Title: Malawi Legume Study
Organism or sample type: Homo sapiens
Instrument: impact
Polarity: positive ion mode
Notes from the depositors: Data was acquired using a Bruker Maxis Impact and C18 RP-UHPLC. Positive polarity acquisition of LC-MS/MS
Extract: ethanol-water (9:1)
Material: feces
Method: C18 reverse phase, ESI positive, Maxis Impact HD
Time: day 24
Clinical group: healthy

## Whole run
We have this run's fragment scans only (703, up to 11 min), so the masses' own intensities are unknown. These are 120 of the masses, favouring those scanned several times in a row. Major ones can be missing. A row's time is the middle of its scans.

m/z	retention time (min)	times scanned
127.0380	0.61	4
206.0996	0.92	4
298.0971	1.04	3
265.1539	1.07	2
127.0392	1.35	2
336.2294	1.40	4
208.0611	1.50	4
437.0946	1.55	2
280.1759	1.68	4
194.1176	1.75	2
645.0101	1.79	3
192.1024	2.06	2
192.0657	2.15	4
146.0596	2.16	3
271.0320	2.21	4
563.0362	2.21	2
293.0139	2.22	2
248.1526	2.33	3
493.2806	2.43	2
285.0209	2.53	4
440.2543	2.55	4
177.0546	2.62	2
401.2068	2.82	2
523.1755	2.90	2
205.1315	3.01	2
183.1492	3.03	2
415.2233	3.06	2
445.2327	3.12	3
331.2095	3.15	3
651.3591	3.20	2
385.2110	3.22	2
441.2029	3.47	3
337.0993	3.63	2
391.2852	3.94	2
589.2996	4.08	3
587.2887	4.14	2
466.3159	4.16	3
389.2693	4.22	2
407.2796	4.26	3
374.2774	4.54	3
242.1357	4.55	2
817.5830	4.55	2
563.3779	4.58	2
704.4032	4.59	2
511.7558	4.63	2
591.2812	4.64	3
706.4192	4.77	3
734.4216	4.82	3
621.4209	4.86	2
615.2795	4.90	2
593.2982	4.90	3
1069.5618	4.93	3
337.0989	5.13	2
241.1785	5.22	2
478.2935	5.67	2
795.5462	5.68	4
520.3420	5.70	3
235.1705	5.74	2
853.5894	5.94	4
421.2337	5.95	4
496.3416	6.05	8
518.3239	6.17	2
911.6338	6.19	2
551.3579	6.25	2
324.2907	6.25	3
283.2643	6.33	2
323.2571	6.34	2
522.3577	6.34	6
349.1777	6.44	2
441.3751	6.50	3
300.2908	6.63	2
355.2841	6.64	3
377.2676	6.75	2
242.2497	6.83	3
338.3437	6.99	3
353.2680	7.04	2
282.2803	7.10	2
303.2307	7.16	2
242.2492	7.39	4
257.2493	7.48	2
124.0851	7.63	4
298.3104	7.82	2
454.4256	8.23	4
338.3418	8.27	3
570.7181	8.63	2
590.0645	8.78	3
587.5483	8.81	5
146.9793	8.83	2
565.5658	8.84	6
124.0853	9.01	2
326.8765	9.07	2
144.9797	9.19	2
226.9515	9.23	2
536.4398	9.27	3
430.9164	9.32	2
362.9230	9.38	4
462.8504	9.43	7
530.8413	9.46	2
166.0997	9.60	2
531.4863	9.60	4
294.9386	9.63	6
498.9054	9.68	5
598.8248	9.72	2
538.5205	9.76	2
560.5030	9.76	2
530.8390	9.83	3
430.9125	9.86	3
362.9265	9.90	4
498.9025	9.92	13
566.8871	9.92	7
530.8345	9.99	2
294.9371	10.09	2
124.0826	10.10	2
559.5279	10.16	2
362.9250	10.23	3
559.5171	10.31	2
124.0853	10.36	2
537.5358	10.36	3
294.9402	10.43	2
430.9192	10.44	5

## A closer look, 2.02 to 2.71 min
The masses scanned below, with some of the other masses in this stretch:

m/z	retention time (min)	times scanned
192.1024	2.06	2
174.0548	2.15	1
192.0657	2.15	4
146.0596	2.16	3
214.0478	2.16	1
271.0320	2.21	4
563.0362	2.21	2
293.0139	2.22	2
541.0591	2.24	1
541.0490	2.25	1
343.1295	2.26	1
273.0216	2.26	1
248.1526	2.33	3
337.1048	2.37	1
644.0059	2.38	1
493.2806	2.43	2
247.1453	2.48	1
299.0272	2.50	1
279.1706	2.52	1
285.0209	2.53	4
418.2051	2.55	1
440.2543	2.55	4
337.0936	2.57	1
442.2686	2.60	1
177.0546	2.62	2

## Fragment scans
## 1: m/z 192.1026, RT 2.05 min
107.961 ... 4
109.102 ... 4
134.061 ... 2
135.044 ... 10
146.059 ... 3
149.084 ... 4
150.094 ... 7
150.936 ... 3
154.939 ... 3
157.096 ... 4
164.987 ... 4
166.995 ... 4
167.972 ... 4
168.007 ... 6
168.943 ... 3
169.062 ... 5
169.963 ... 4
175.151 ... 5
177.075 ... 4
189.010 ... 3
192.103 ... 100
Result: Ion formula probably C11H14NO2+.

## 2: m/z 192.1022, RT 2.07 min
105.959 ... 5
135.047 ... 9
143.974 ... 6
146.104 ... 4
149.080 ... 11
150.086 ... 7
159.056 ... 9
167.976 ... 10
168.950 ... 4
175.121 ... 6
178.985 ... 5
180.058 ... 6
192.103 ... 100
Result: Ion formula probably C11H14NO2+. This scan alone may not settle the call.

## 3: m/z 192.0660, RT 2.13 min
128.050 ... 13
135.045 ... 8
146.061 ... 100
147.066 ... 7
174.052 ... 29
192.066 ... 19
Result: Tentatively (2-oxo-2,3-dihydro-1H-indol-3-yl)acetic acid, O=C(O)CC1C(O)=Nc2ccccc21 (C10H9NO3, [M+H]+). This scan alone may not settle the call.
Ranked candidates for C10H9NO3 [M+H]+:
- (2-oxo-2,3-dihydro-1H-indol-3-yl)acetic acid, O=C(O)CC1C(O)=Nc2ccccc21 (57%)
- 5-hydroxyindole-3-acetic acid, O=C(O)Cc1c[nH]c2ccc(O)cc12 (4%)
- not listed (39%)
Fragment ions:
- m/z 128.050 C9H6N+ (CH2O2 + H2O lost)
- m/z 135.045 C8H7O2+ (C2H3NO lost)
- m/z 146.061 C9H8NO+ (CH2O2 lost)
- m/z 192.066 C10H10NO3+ precursor

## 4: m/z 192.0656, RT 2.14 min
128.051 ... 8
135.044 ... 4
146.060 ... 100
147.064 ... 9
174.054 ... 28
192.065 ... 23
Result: Tentatively (2-oxo-2,3-dihydro-1H-indol-3-yl)acetic acid, O=C(O)CC1C(O)=Nc2ccccc21 (C10H9NO3, [M+H]+). This scan alone may not settle the call.
Ranked candidates for C10H9NO3 [M+H]+:
- (2-oxo-2,3-dihydro-1H-indol-3-yl)acetic acid, O=C(O)CC1C(O)=Nc2ccccc21 (57%)
- 5-hydroxyindole-3-acetic acid, O=C(O)Cc1c[nH]c2ccc(O)cc12 (4%)
- not listed (39%)
Fragment ions:
- m/z 135.044 C8H7O2+ (C2H3NO lost)
- m/z 146.060 C9H8NO+ (CH2O2 lost)
- m/z 192.065 C10H10NO3+ precursor

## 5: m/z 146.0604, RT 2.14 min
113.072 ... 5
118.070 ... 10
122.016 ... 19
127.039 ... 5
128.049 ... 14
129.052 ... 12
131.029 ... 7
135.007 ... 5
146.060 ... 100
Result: Ion formula probably C9H8NO+. This scan alone may not settle the call.

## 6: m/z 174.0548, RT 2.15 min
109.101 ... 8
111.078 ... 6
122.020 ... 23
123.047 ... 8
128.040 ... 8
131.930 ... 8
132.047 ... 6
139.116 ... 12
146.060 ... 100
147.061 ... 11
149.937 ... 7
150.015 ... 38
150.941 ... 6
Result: The ion is C10H8NO2+. This scan alone may not settle the call.
Ranked candidates:
- (2-oxo-2,3-dihydro-1H-indol-3-yl)acetic acid, O=C(O)CC1C(O)=Nc2ccccc21 as [M+H-H2O]+ (21%)
- N-Phenylmaleimide, O=C1C=CC(=O)N1c1ccccc1 as [M+H]+ (3%)
- not listed (76%)
Fragment ions:
- m/z 146.060 C9H8NO+ (CO lost)

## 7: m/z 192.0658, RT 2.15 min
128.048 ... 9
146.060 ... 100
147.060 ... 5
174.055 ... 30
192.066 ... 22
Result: Likely (2-oxo-2,3-dihydro-1H-indol-3-yl)acetic acid, O=C(O)CC1C(O)=Nc2ccccc21 (C10H9NO3, [M+H]+). Class: Indoles and derivatives.
Ranked candidates for C10H9NO3 [M+H]+:
- (2-oxo-2,3-dihydro-1H-indol-3-yl)acetic acid, O=C(O)CC1C(O)=Nc2ccccc21 (78%)
- 4-hydroxy-1,2-dihydroquinoline-2-carboxylic acid, O=C(O)C1C=C(O)c2ccccc2N1 (3%)
- not listed (19%)
Fragment ions:
- m/z 128.048 C9H6N+ (CH2O2 + H2O lost)
- m/z 146.060 C9H8NO+ (CH2O2 lost)
- m/z 174.055 C10H8NO2+ (H2O lost)
- m/z 192.066 C10H10NO3+ precursor

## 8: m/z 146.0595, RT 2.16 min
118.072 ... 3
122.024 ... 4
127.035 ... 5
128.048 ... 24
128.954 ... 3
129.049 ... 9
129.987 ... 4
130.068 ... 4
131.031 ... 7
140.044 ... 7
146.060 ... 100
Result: Ion formula probably C9H8NO+. May be an in-source fragment.

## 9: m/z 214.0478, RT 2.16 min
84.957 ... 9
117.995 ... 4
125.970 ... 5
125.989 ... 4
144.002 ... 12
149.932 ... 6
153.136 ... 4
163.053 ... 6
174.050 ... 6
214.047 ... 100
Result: Comes out with scan 7, and the two masses fit one molecule, C10H9NO3, as [M+H]+ there and [M+Na]+ here. The ion is then C10H9NNaO3+.

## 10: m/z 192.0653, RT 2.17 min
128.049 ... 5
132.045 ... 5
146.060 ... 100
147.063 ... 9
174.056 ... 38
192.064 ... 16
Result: Likely (2-oxo-2,3-dihydro-1H-indol-3-yl)acetic acid, O=C(O)CC1C(O)=Nc2ccccc21 (C10H9NO3, [M+H]+). Class: Indoles and derivatives.
Ranked candidates for C10H9NO3 [M+H]+:
- (2-oxo-2,3-dihydro-1H-indol-3-yl)acetic acid, O=C(O)CC1C(O)=Nc2ccccc21 (78%)
- 4-hydroxy-1,2-dihydroquinoline-2-carboxylic acid, O=C(O)C1C=C(O)c2ccccc2N1 (3%)
- not listed (19%)
Fragment ions:
- m/z 128.049 C9H6N+ (CH2O2 + H2O lost)
- m/z 132.045 C8H6NO+ from *C1C(O)=Nc2ccccc21
- m/z 146.060 C9H8NO+ (CH2O2 lost)
- m/z 174.056 C10H8NO2+ (H2O lost)
- m/z 192.064 C10H10NO3+ precursor

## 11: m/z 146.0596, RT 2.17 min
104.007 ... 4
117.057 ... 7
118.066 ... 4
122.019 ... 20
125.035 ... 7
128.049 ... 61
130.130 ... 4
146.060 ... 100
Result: The ion is C9H8NO+. May be an in-source fragment.
Fragment ions:
- m/z 118.066 C8H8N+ (CO lost)
- m/z 128.049 C9H6N+ (H2O lost)
- m/z 146.060 C9H8NO+ precursor

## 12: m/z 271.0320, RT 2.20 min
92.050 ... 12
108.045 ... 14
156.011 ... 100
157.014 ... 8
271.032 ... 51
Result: Level 2: sulfamethizole | C9H10N4O2S2 | [M+H]+ | Cc1nnc(NS(=O)(=O)c2ccc(N)cc2)s1. (Benzenoids > Benzene and substituted derivatives).
Fragment ions:
- m/z 92.050 C6H6N+ from *c1ccc(N)cc1
- m/z 108.045 C6H6NO+ (C3H5N3OS2 lost)
- m/z 156.011 C6H6NO2S+ from *S(=O)(=O)c1ccc(N)cc1
- m/z 271.032 C9H11N4O2S2+ precursor

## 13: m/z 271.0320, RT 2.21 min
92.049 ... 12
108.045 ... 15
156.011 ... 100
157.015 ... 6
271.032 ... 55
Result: C9H10N4O2S2, seen as [M+H]+. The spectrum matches sulfamethizole, Cc1nnc(NS(=O)(=O)c2ccc(N)cc2)s1 (MSI level 2). Compound class: Benzenoids / Benzene and substituted derivatives.
Fragment ions:
- m/z 92.049 C6H6N+ from *c1ccc(N)cc1
- m/z 108.045 C6H6NO+ (C3H5N3OS2 lost)
- m/z 156.011 C6H6NO2S+ from *S(=O)(=O)c1ccc(N)cc1
- m/z 271.032 C9H11N4O2S2+ precursor

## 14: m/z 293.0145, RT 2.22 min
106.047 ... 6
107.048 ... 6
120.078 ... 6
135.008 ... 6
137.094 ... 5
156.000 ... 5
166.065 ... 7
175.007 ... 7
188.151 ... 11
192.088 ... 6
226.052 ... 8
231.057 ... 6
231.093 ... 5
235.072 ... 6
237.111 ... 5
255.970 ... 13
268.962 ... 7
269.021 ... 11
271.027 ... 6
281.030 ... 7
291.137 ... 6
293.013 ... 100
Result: Comes out with scan 12, and together they fit one molecule, C9H10N4O2S2, as [M+H]+ there and [M+Na]+ here. The ion is then C9H10N4NaO2S2+.

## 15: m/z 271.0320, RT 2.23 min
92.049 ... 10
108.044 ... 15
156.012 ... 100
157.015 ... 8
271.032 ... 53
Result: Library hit: sulfamethizole; C9H10N4O2S2; [M+H]+; Cc1nnc(NS(=O)(=O)c2ccc(N)cc2)s1. (Benzene and substituted derivatives).
Fragment ions:
- m/z 92.049 C6H6N+ from *c1ccc(N)cc1
- m/z 108.044 C6H6NO+ (C3H5N3OS2 lost)
- m/z 156.012 C6H6NO2S+ from *S(=O)(=O)c1ccc(N)cc1
- m/z 271.032 C9H11N4O2S2+ precursor

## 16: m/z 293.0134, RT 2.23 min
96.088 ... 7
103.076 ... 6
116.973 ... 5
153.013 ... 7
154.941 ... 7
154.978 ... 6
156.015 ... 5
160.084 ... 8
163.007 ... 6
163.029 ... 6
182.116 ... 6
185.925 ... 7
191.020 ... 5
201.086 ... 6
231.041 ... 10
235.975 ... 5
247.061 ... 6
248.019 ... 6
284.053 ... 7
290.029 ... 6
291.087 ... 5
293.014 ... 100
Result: Comes out with scan 12, and the two masses fit one molecule, C9H10N4O2S2, as [M+H]+ there and [M+Na]+ here. That would make the ion C9H10N4NaO2S2+.

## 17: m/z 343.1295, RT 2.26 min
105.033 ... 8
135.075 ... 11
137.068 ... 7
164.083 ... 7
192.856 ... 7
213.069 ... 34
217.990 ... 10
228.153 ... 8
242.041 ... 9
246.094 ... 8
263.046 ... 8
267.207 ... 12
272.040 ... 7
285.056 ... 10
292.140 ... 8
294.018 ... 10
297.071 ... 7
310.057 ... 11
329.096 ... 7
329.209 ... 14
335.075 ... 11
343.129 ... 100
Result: Ion formula probably C18H19N2O5+. This scan alone may not settle the call.

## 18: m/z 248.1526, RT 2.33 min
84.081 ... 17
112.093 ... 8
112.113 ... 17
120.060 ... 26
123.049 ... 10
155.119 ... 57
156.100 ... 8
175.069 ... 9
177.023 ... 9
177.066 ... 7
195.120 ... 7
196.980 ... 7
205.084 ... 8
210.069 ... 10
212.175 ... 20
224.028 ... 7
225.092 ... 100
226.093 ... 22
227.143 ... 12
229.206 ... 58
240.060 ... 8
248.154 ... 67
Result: Precursor loses HCl to 212.175. Low-mass fragments fit 155.119 C8H15N2O+, 112.113 C7H14N+, 84.081 C5H10N+. Formula: undetermined. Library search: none.

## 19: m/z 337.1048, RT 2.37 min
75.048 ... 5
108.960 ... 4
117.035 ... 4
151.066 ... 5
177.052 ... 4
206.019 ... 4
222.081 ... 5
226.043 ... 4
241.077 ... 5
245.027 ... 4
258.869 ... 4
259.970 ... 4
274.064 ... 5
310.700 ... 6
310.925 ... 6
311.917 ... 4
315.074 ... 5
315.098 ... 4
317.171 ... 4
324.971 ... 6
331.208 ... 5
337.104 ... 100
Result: The ion is C18H18NaO5+. This ion alone may not settle the call.

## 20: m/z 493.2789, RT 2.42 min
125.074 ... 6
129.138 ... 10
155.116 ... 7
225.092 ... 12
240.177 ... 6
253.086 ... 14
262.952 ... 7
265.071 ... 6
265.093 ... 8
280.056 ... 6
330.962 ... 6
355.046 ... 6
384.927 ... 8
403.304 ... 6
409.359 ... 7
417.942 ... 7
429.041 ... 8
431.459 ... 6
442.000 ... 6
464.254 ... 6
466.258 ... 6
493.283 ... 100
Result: Ion formula probably C28H37N4O4+. This scan alone may not settle the call.

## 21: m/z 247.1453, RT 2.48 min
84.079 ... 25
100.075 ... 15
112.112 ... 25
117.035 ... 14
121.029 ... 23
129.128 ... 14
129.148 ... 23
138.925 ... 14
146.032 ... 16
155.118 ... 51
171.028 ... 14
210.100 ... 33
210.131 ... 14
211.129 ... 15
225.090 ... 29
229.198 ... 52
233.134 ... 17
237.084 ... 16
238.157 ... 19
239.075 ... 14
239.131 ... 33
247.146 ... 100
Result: Ion formula probably C14H19N2O2+. This scan alone may not settle the call. Much of the strong signal is not assigned to this ion.

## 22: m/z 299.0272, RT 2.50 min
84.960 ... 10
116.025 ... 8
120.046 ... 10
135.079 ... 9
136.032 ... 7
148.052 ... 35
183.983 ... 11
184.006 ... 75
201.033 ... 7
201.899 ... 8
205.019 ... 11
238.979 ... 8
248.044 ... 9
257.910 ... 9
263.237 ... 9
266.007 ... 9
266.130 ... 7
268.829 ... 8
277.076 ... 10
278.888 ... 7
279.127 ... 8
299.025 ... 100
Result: Likely formula C10H10N4O3S2 ([M+H]+, ion C10H11N4O3S2+). This scan alone may not settle the call.
Ranked candidates for C10H10N4O3S2 [M+H]+:
- Cc1nnc(NS(=O)(=O)c2ccc(NC=O)cc2)s1 (in silico) (8%)
- 4-[(5-methyl-1,3,4-thiadiazol-2-yl)sulfamoyl]benzamide, Cc1nnc(NS(=O)(=O)c2ccc(C(N)=O)cc2)s1 (4%)
- not listed (88%)
Fragment ions:
- m/z 120.046 C7H6NO+ (C3H5N3O2S2 lost)
- m/z 184.006 C7H6NO3S+ (C3H5N3S lost)
- m/z 201.033 C7H9N2O3S+ (C3H2N2S lost)
- m/z 299.025 C10H11N4O3S2+ precursor

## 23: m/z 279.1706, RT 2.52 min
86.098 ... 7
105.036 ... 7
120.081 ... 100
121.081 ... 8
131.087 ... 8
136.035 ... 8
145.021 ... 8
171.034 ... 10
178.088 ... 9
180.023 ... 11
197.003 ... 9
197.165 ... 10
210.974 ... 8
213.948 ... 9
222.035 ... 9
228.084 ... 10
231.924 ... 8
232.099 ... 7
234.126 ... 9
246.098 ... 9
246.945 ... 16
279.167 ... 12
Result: Likely formula C15H22N2O3 ([M+H]+, ion C15H23N2O3+). Class: Carboxylic acids and derivatives.
Fragment ions:
- m/z 86.098 C5H12N+ (C10H11NO3 lost)
- m/z 120.081 C8H10N+ (C7H13NO3 lost)
- m/z 131.087 C10H11+ (C5H12N2O3 lost)
- m/z 197.165 C11H21N2O+ (C4H2O2 lost)

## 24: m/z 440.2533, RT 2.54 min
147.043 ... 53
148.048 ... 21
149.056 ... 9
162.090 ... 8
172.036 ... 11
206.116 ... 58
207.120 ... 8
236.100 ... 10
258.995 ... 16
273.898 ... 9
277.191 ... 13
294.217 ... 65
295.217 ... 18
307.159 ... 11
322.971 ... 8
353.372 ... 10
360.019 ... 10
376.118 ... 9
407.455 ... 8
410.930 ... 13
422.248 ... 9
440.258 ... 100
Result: Likely formula C25H33N3O4 ([M+H]+, ion C25H34N3O4+).
Ranked candidates for C25H33N3O4 [M+H]+:
- O=C(C=Cc1ccc(O)cc1)NCCCCNCCCNC(=O)CCc1ccc(O)cc1 (in silico) (11%)
- not listed (89%)
Fragment ions:
- m/z 149.056 C4H9N2O4+
- m/z 172.036 C5H6N3O4+
- m/z 206.116 C12H16NO2+
- m/z 277.191 C16H25N2O2+ (C9H9NO2 lost)
- m/z 294.217 C16H28N3O2+ (C9H6O2 lost)
- m/z 295.217 C20H27N2+ (C5H7NO4 lost)
- m/z 440.258 C25H34N3O4+ precursor

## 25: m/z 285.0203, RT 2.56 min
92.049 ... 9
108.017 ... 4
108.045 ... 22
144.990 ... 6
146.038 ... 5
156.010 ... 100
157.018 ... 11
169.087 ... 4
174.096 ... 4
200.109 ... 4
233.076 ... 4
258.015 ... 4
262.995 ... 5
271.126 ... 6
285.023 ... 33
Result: Tentatively Sulfachloropyridazine, Nc1ccc(S(=O)(=O)Nc2ccc(Cl)nn2)cc1 (C10H9ClN4O2S, [M+H]+). Class: Benzene and substituted derivatives.
Ranked candidates for C10H9ClN4O2S [M+H]+:
- Sulfachloropyridazine, Nc1ccc(S(=O)(=O)Nc2ccc(Cl)nn2)cc1 (57%)
- Sulfaclozine, Nc1ccc(S(=O)(=O)Nc2cncc(Cl)n2)cc1 (37%)
- not listed (6%)
Fragment ions:
- m/z 92.049 C6H6N+ (C4H4ClN3O2S lost)
- m/z 108.045 C6H6NO+ (C4H4ClN3OS lost)
- m/z 285.023 C10H10ClN4O2S+ precursor

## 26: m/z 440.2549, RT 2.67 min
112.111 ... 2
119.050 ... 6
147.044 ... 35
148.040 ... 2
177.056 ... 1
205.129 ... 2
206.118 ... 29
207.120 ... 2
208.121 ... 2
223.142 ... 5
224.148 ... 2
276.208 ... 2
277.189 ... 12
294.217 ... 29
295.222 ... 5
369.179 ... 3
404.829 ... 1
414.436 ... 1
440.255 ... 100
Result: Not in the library, but it fragments like Dicoumaroyl Spermidine (O=C(C=Cc1ccc(O)cc1)NCCCCNCCCNC(=O)C=Cc1ccc(O)cc1) offset by +2.0157 = +H2. Formula C25H33N3O4, [M+H]+. Treat the relationship as a lead only.
Fragment ions:
- m/z 119.050 C8H7O+
- m/z 147.044 C9H7O2+
- m/z 148.040 C8H6NO2+
- m/z 206.118 C12H16NO2+
- m/z 276.208 C16H26N3O+ (C9H8O3 lost)
- m/z 277.189 C16H25N2O2+ (C9H9NO2 lost)
- m/z 294.217 C16H28N3O2+ (C9H6O2 lost)
- m/z 440.255 C25H34N3O4+ precursor

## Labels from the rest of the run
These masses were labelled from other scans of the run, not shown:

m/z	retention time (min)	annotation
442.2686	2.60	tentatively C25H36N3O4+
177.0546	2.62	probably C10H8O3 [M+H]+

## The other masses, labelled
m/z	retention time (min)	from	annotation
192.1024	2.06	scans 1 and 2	tentatively C11H14NO2+
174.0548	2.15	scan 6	probably C10H8NO2+
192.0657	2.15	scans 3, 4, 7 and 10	likely (2-oxo-2,3-dihydro-1H-indol-3-yl)acetic acid, C10H9NO3 [M+H]+
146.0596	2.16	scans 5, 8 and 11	tentatively C9H8NO+
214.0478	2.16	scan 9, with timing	probably [M+Na]+ of the molecule that gives 192.0657 (likely (2-oxo-2,3-dihydro-1H-indol-3-yl)acetic acid)
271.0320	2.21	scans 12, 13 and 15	putatively sulfamethizole, C9H10N4O2S2 [M+H]+, often an added standard
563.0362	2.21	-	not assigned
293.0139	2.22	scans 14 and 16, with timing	probably [M+Na]+ of the molecule that gives 271.0320 (putatively sulfamethizole), often an added standard
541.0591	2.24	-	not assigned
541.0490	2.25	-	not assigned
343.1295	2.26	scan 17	tentatively C18H19N2O5+
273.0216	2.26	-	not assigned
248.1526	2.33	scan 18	not assigned
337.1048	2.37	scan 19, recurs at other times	probably C18H18NaO5+ (perhaps background, or a peak's tail)
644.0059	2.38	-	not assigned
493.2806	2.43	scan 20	tentatively C28H37N4O4+
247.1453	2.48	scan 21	tentatively C14H19N2O2+ (the spectrum may be mixed)
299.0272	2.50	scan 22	probably C10H10N4O3S2 [M+H]+
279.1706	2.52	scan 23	probably C15H22N2O3 [M+H]+
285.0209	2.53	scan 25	tentatively Sulfachloropyridazine, C10H9ClN4O2S [M+H]+, often an added standard
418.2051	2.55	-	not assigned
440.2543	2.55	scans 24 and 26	probably C25H33N3O4 [M+H]+
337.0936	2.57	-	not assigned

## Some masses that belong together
- At 2.15 min, 2 masses probably come from one molecule, likely (2-oxo-2,3-dihydro-1H-indol-3-yl)acetic acid (C10H9NO3): 192.0657 [M+H]+ and 214.0478 [M+Na]+.
- At 2.21 min, 2 masses probably come from one molecule, putatively sulfamethizole (C9H10N4O2S2), often an added standard: 271.0320 [M+H]+ and 293.0139 [M+Na]+.